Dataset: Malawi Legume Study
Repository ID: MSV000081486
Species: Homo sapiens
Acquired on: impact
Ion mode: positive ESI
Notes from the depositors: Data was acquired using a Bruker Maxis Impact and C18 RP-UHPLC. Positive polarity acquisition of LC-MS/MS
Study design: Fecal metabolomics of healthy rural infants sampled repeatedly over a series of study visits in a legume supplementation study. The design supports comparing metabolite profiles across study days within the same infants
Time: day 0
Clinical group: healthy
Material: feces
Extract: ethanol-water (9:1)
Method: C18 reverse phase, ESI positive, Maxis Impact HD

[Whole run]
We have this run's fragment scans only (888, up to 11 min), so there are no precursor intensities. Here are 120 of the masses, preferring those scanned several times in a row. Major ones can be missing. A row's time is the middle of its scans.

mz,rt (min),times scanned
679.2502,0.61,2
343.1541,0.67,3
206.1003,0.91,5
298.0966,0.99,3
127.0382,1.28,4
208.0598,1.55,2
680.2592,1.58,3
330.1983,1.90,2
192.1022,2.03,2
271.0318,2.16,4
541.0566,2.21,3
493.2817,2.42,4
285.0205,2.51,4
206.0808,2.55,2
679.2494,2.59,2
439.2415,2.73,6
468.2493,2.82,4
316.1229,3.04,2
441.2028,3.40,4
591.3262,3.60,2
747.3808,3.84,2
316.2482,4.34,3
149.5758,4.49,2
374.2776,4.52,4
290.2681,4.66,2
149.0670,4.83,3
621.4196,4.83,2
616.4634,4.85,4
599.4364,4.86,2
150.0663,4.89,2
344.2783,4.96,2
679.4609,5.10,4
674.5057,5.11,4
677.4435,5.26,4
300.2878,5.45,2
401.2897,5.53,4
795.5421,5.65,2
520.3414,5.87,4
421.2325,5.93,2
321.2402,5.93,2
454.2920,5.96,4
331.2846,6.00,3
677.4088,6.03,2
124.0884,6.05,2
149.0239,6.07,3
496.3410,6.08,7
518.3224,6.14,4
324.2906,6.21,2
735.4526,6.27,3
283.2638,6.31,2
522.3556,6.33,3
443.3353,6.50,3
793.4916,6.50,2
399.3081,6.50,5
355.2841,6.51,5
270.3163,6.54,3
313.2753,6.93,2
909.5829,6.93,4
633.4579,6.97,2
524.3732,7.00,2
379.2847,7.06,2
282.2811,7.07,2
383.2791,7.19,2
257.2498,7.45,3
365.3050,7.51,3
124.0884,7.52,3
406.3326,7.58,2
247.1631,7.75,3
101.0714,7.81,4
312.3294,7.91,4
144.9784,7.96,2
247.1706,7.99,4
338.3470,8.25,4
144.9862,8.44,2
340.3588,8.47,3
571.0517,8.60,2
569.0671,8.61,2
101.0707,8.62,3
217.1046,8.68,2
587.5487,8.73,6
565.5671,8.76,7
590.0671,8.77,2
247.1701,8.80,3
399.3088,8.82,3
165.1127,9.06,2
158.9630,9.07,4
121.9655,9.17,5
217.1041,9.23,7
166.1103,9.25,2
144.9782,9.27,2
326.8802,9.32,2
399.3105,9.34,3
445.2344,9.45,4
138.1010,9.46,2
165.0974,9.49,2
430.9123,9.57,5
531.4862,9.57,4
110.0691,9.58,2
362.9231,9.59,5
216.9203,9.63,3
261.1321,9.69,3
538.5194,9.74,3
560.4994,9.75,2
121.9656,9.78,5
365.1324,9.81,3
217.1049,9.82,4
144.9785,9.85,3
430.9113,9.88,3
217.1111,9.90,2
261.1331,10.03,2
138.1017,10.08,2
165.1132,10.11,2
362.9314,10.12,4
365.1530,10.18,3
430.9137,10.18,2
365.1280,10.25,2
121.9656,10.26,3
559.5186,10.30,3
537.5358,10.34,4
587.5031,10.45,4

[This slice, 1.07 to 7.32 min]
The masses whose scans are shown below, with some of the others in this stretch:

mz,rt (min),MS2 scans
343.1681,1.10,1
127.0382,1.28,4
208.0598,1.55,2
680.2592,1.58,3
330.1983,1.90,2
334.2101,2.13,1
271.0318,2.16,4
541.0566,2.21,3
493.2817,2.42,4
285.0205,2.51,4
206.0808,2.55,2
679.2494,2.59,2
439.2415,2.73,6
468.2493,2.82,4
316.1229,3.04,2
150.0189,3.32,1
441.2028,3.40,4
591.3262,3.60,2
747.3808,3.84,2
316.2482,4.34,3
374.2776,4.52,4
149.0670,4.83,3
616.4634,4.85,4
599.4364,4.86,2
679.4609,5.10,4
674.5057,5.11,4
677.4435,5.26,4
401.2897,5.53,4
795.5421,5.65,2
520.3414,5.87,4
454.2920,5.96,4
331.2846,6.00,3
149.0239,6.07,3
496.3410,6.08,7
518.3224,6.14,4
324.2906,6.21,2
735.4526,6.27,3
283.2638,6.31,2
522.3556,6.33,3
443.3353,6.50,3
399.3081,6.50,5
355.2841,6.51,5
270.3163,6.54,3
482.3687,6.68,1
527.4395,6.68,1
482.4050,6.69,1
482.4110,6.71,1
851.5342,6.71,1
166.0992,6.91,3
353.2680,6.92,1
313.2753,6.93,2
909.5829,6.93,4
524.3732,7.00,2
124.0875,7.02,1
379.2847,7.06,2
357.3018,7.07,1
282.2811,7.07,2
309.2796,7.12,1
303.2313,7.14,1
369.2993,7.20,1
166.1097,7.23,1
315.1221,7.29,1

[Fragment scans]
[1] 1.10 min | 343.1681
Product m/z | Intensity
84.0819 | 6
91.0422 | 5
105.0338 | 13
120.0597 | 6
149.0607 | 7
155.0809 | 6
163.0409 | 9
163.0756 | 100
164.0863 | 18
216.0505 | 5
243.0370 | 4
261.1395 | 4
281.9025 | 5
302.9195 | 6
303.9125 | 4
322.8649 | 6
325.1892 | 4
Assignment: Ranked ion formulas (unconfirmed): C16H27N2O4S+, score 0.10. Low-mass fragments fit 84.0819 C5H10N+.

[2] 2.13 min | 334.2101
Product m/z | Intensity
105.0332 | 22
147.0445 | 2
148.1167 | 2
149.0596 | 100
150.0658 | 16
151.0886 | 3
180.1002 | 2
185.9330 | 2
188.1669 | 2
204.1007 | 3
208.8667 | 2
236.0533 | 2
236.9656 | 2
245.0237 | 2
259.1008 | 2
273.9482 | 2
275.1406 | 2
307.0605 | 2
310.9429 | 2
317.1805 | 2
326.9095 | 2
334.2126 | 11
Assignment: Likely formula C18H27N3O3 ([M+H]+, ion C18H28N3O3+). A better scan would help confirm this.
Ranked candidates for C18H27N3O3 [M+H]+: CC(=O)NCCCNCCCCNC(=O)C=Cc1ccc(O)cc1 (in silico), p=0.10 | other, p=0.90
Peak formulas, by exact mass: 334.2126: C18H28N3O3+ precursor | 149.0596: C9H9O2+ | 105.0332: C7H5O+

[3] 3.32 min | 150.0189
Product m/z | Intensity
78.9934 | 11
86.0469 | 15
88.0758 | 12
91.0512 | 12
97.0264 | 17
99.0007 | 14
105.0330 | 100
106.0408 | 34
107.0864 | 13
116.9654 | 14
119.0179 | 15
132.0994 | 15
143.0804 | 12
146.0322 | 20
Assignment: No confident match or formula.

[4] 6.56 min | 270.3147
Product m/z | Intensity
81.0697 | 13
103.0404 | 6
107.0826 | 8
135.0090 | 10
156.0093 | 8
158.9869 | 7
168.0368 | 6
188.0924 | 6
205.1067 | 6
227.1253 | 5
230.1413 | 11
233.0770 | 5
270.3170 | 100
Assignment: Ion formula C18H40N+; adduct and structure open. A better scan would help confirm this.

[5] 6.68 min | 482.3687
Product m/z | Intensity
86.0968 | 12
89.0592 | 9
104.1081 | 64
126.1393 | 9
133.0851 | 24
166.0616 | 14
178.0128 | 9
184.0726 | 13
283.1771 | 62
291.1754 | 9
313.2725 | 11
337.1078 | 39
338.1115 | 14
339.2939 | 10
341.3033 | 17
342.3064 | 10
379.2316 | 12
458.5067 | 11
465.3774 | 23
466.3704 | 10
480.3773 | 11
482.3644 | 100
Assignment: Low-mass fragments fit 104.1081 C5H14NO+, 89.0592 C4H9O2+, 86.0968 C5H12N+. Commonly read as 104.1081 (choline), though other structures fit.

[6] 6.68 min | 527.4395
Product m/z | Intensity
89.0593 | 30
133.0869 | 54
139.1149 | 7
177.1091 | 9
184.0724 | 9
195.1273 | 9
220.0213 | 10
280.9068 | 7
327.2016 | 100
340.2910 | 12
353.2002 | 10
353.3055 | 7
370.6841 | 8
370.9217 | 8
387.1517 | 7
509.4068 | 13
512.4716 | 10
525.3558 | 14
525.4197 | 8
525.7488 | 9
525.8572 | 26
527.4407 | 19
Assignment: Low-mass fragments fit 89.0593 C4H9O2+. Commonly read as 89.0593 (polyethylene glycol unit), though other structures fit.

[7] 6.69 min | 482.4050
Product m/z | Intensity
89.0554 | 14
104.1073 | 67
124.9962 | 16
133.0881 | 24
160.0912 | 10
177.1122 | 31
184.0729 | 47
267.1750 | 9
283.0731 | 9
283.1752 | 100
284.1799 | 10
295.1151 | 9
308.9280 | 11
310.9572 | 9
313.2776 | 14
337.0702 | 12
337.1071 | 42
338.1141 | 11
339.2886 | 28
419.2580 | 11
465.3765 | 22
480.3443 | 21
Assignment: Losses from the precursor: NH3 to 465.3765. Low-mass fragments fit 104.1073 C5H14NO+. Commonly read as 104.1073 (choline), though other structures fit.

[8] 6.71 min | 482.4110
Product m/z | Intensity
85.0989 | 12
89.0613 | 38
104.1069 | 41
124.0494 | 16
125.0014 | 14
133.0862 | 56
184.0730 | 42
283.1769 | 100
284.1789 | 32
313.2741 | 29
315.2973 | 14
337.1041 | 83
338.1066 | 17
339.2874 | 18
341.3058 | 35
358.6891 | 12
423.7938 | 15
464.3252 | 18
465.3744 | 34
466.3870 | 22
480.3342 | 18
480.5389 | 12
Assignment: Low-mass fragments fit 104.1069 C5H14NO+. Commonly read as 104.1069 (choline), though other structures fit.

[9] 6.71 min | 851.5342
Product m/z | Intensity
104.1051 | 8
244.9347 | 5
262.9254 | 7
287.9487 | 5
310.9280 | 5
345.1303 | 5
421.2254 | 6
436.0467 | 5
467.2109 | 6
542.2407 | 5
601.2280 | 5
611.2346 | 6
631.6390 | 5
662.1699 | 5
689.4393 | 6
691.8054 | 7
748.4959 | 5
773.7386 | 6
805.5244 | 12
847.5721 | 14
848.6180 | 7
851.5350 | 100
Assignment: Losses from the precursor: CH2O2 to 805.5244.

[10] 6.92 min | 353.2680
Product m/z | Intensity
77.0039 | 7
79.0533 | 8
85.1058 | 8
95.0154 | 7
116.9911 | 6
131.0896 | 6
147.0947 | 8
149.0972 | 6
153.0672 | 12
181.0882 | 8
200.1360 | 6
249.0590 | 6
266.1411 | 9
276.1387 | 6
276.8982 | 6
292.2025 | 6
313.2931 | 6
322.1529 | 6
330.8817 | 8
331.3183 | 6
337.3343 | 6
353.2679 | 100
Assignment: Ion formula C21H37O4+; adduct and structure open. A better scan would help confirm this.

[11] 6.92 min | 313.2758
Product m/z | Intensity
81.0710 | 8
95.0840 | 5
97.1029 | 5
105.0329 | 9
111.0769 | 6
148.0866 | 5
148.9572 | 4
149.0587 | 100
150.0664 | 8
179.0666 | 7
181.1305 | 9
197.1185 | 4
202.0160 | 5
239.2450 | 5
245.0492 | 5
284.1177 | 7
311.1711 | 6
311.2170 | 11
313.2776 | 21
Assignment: Best ion formula, uncertain: C19H37O3+. A better scan would help confirm this.

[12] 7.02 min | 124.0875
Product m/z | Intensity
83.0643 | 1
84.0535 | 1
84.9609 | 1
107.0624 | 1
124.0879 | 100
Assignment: Best ion formula, uncertain: C6H10N3+.

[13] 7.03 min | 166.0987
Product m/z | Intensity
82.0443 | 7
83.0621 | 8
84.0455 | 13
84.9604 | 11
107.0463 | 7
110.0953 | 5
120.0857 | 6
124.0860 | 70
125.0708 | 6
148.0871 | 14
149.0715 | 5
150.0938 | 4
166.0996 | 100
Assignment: Ranked ion formulas (unconfirmed): C8H12N3O+, score 0.74. Top candidate: [M+H]+ of C8H11N3O. If C8H12N3O+: fragments: 149.0715 C8H9N2O+, 148.0871 C8H10N3+, 125.0708 C6H9N2O+, 124.0860 C6H10N3+, 110.0953 C7H12N+, 84.0455 C4H6NO+. Losses from the precursor: H2O to 148.0871.

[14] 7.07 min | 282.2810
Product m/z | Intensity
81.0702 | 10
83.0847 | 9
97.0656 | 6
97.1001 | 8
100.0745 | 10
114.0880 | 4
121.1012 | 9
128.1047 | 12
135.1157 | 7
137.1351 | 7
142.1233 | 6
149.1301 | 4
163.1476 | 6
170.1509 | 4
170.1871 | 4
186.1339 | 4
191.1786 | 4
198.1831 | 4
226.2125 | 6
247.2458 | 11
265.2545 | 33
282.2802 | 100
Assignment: Probably FA 18:1 amide, C18H35NO, as [M+H]+.
Peak formulas, by exact mass: 282.2802: C18H36NO+ precursor | 265.2545: C18H33O+ | 142.1233: C8H16NO+ | 135.1157: C10H15+ | 121.1012: C9H13+ | 100.0745: C5H10NO+ | 97.1001: C7H13+ | 97.0656: C6H9O+ | 83.0847: C6H11+ | 81.0702: C6H9+

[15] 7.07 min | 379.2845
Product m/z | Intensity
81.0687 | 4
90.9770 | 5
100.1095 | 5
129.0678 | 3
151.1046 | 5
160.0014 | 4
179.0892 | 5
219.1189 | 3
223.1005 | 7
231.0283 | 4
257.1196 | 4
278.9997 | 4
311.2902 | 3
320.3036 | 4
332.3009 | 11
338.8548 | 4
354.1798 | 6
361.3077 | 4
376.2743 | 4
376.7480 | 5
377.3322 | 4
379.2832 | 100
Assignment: Best ion formula, uncertain: C23H39O4+. A better scan would help confirm this.

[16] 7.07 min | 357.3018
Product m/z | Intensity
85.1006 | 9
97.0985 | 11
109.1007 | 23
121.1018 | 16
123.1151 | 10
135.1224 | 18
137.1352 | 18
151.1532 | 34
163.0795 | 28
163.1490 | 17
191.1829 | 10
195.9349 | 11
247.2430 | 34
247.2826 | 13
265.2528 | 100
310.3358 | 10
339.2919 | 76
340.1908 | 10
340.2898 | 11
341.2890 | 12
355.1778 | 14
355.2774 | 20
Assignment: Likely formula C21H40O4 ([M+H]+, ion C21H41O4+). Class: Glycerolipids. A better scan would help confirm this.
Peak formulas, by exact mass: 339.2919: C21H39O3+ | 265.2528: C18H33O+ | 247.2430: C18H31+ | 163.1490: C12H19+ | 121.1018: C9H13+ | 109.1007: C8H13+ | 85.1006: C6H13+

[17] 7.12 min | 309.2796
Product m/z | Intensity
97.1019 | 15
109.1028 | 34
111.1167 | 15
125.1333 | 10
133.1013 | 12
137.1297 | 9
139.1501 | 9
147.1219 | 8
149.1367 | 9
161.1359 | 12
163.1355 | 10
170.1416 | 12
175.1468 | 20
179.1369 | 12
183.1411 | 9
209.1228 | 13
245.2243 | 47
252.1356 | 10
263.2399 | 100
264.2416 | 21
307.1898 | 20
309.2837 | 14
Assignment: Ion formula C20H37O2+; adduct and structure open. A better scan would help confirm this. Some main peaks are unassigned, so the spectrum may be mixed.

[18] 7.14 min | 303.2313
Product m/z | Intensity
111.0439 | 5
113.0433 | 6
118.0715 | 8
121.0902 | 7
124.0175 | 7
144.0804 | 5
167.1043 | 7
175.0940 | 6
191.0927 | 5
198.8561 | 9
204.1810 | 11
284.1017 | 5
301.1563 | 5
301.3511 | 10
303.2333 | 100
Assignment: Ion formula C20H31O2+; adduct and structure open. A better scan would help confirm this.

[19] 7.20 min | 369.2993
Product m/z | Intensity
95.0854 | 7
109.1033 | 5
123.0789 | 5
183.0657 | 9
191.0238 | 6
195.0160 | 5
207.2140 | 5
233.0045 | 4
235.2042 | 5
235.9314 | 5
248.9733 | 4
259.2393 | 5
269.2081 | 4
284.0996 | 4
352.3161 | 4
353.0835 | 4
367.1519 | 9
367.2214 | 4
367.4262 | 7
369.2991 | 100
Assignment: Best ion formula, uncertain: C22H41O4+. A better scan would help confirm this.

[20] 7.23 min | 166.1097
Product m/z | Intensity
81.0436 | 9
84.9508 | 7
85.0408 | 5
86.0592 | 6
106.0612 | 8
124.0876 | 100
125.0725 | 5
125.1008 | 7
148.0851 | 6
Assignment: Unassigned.

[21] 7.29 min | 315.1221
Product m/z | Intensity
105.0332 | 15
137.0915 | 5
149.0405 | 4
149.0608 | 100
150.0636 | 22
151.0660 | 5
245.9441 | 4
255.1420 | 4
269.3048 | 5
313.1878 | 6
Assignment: [M+H]+ of C18H18O5, probably Diethylene glycol dibenzoate, O=C(OCCOCCOC(=O)c1ccccc1)c1ccccc1. A better scan would help confirm this.
Ranked candidates for C18H18O5 [M+H]+: Diethylene glycol dibenzoate, O=C(OCCOCCOC(=O)c1ccccc1)c1ccccc1, p=0.83 | other, p=0.17
Peak formulas, by exact mass: 149.0608: C9H9O2+ | 105.0332: C7H5O+ benzoyl

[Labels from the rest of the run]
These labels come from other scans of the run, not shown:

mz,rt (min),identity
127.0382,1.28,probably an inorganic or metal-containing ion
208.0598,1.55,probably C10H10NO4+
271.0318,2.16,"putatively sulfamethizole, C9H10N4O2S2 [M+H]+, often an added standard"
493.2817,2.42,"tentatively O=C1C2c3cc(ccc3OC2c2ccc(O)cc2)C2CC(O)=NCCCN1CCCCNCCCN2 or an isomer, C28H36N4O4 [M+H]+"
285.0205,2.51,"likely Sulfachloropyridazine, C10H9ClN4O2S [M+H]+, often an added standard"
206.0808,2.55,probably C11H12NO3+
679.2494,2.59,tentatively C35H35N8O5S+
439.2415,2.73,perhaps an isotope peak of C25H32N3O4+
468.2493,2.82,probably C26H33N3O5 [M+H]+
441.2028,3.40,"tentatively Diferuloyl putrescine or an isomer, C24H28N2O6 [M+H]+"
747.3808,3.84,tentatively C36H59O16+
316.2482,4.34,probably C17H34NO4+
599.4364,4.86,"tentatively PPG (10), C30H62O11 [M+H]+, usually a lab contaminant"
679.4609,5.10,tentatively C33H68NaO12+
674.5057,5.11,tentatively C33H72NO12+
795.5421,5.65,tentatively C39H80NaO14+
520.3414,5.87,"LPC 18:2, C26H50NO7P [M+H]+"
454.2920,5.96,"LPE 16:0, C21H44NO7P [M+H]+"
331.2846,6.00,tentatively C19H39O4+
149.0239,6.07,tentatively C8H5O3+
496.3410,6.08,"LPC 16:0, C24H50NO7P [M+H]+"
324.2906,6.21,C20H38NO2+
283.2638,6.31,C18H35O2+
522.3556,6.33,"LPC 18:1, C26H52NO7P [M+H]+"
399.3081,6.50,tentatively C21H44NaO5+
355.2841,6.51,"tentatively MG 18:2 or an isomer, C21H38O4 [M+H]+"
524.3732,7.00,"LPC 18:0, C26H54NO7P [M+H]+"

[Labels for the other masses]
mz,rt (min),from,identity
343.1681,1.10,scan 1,unknown
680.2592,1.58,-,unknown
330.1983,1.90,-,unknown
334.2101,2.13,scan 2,probably C18H27N3O3 [M+H]+
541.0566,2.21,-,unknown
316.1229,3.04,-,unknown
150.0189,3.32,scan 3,unknown
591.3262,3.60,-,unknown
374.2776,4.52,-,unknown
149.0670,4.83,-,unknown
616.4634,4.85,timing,"probably [M+NH4]+ of the molecule that gives 599.4364 (tentatively PPG (10)), usually a lab contaminant"
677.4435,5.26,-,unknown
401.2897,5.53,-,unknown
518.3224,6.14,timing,probably [M+Na]+ of the molecule that gives 496.3410 (LPC 16:0)
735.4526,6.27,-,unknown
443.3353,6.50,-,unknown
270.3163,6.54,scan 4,probably C18H40N+
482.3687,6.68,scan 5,unknown
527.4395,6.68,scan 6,unknown
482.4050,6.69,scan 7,unknown
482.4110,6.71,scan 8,unknown
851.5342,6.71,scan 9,unknown
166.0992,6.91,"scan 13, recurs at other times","unknown (perhaps background, or a peak's tail)"
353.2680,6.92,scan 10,probably C21H37O4+
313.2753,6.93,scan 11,tentatively C19H37O3+
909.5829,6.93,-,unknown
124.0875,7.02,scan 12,tentatively C6H10N3+
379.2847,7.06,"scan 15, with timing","tentatively C23H39O4+, though it may just be [M+Na]+ of the molecule that gives 357.3018 (C21H40O4)"
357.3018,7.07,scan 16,probably C21H40O4 [M+H]+
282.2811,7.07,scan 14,"likely FA 18:1 amide, C18H35NO [M+H]+, usually a lab contaminant"
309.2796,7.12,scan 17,probably C20H37O2+ (the spectrum may be mixed)
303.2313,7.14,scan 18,probably C20H31O2+
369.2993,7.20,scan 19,tentatively C22H41O4+
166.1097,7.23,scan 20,unknown
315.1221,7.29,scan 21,"likely Diethylene glycol dibenzoate, C18H18O5 [M+H]+, usually a lab contaminant"

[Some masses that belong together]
- At 4.86 min, 2 masses probably come from one molecule, tentatively PPG (10) (C30H62O11), usually a lab contaminant: 599.4364 [M+H]+ and 616.4634 [M+NH4]+.
- At 6.08 min, 2 masses probably come from one molecule, LPC 16:0 (C24H50NO7P): 496.3410 [M+H]+ and 518.3224 [M+Na]+.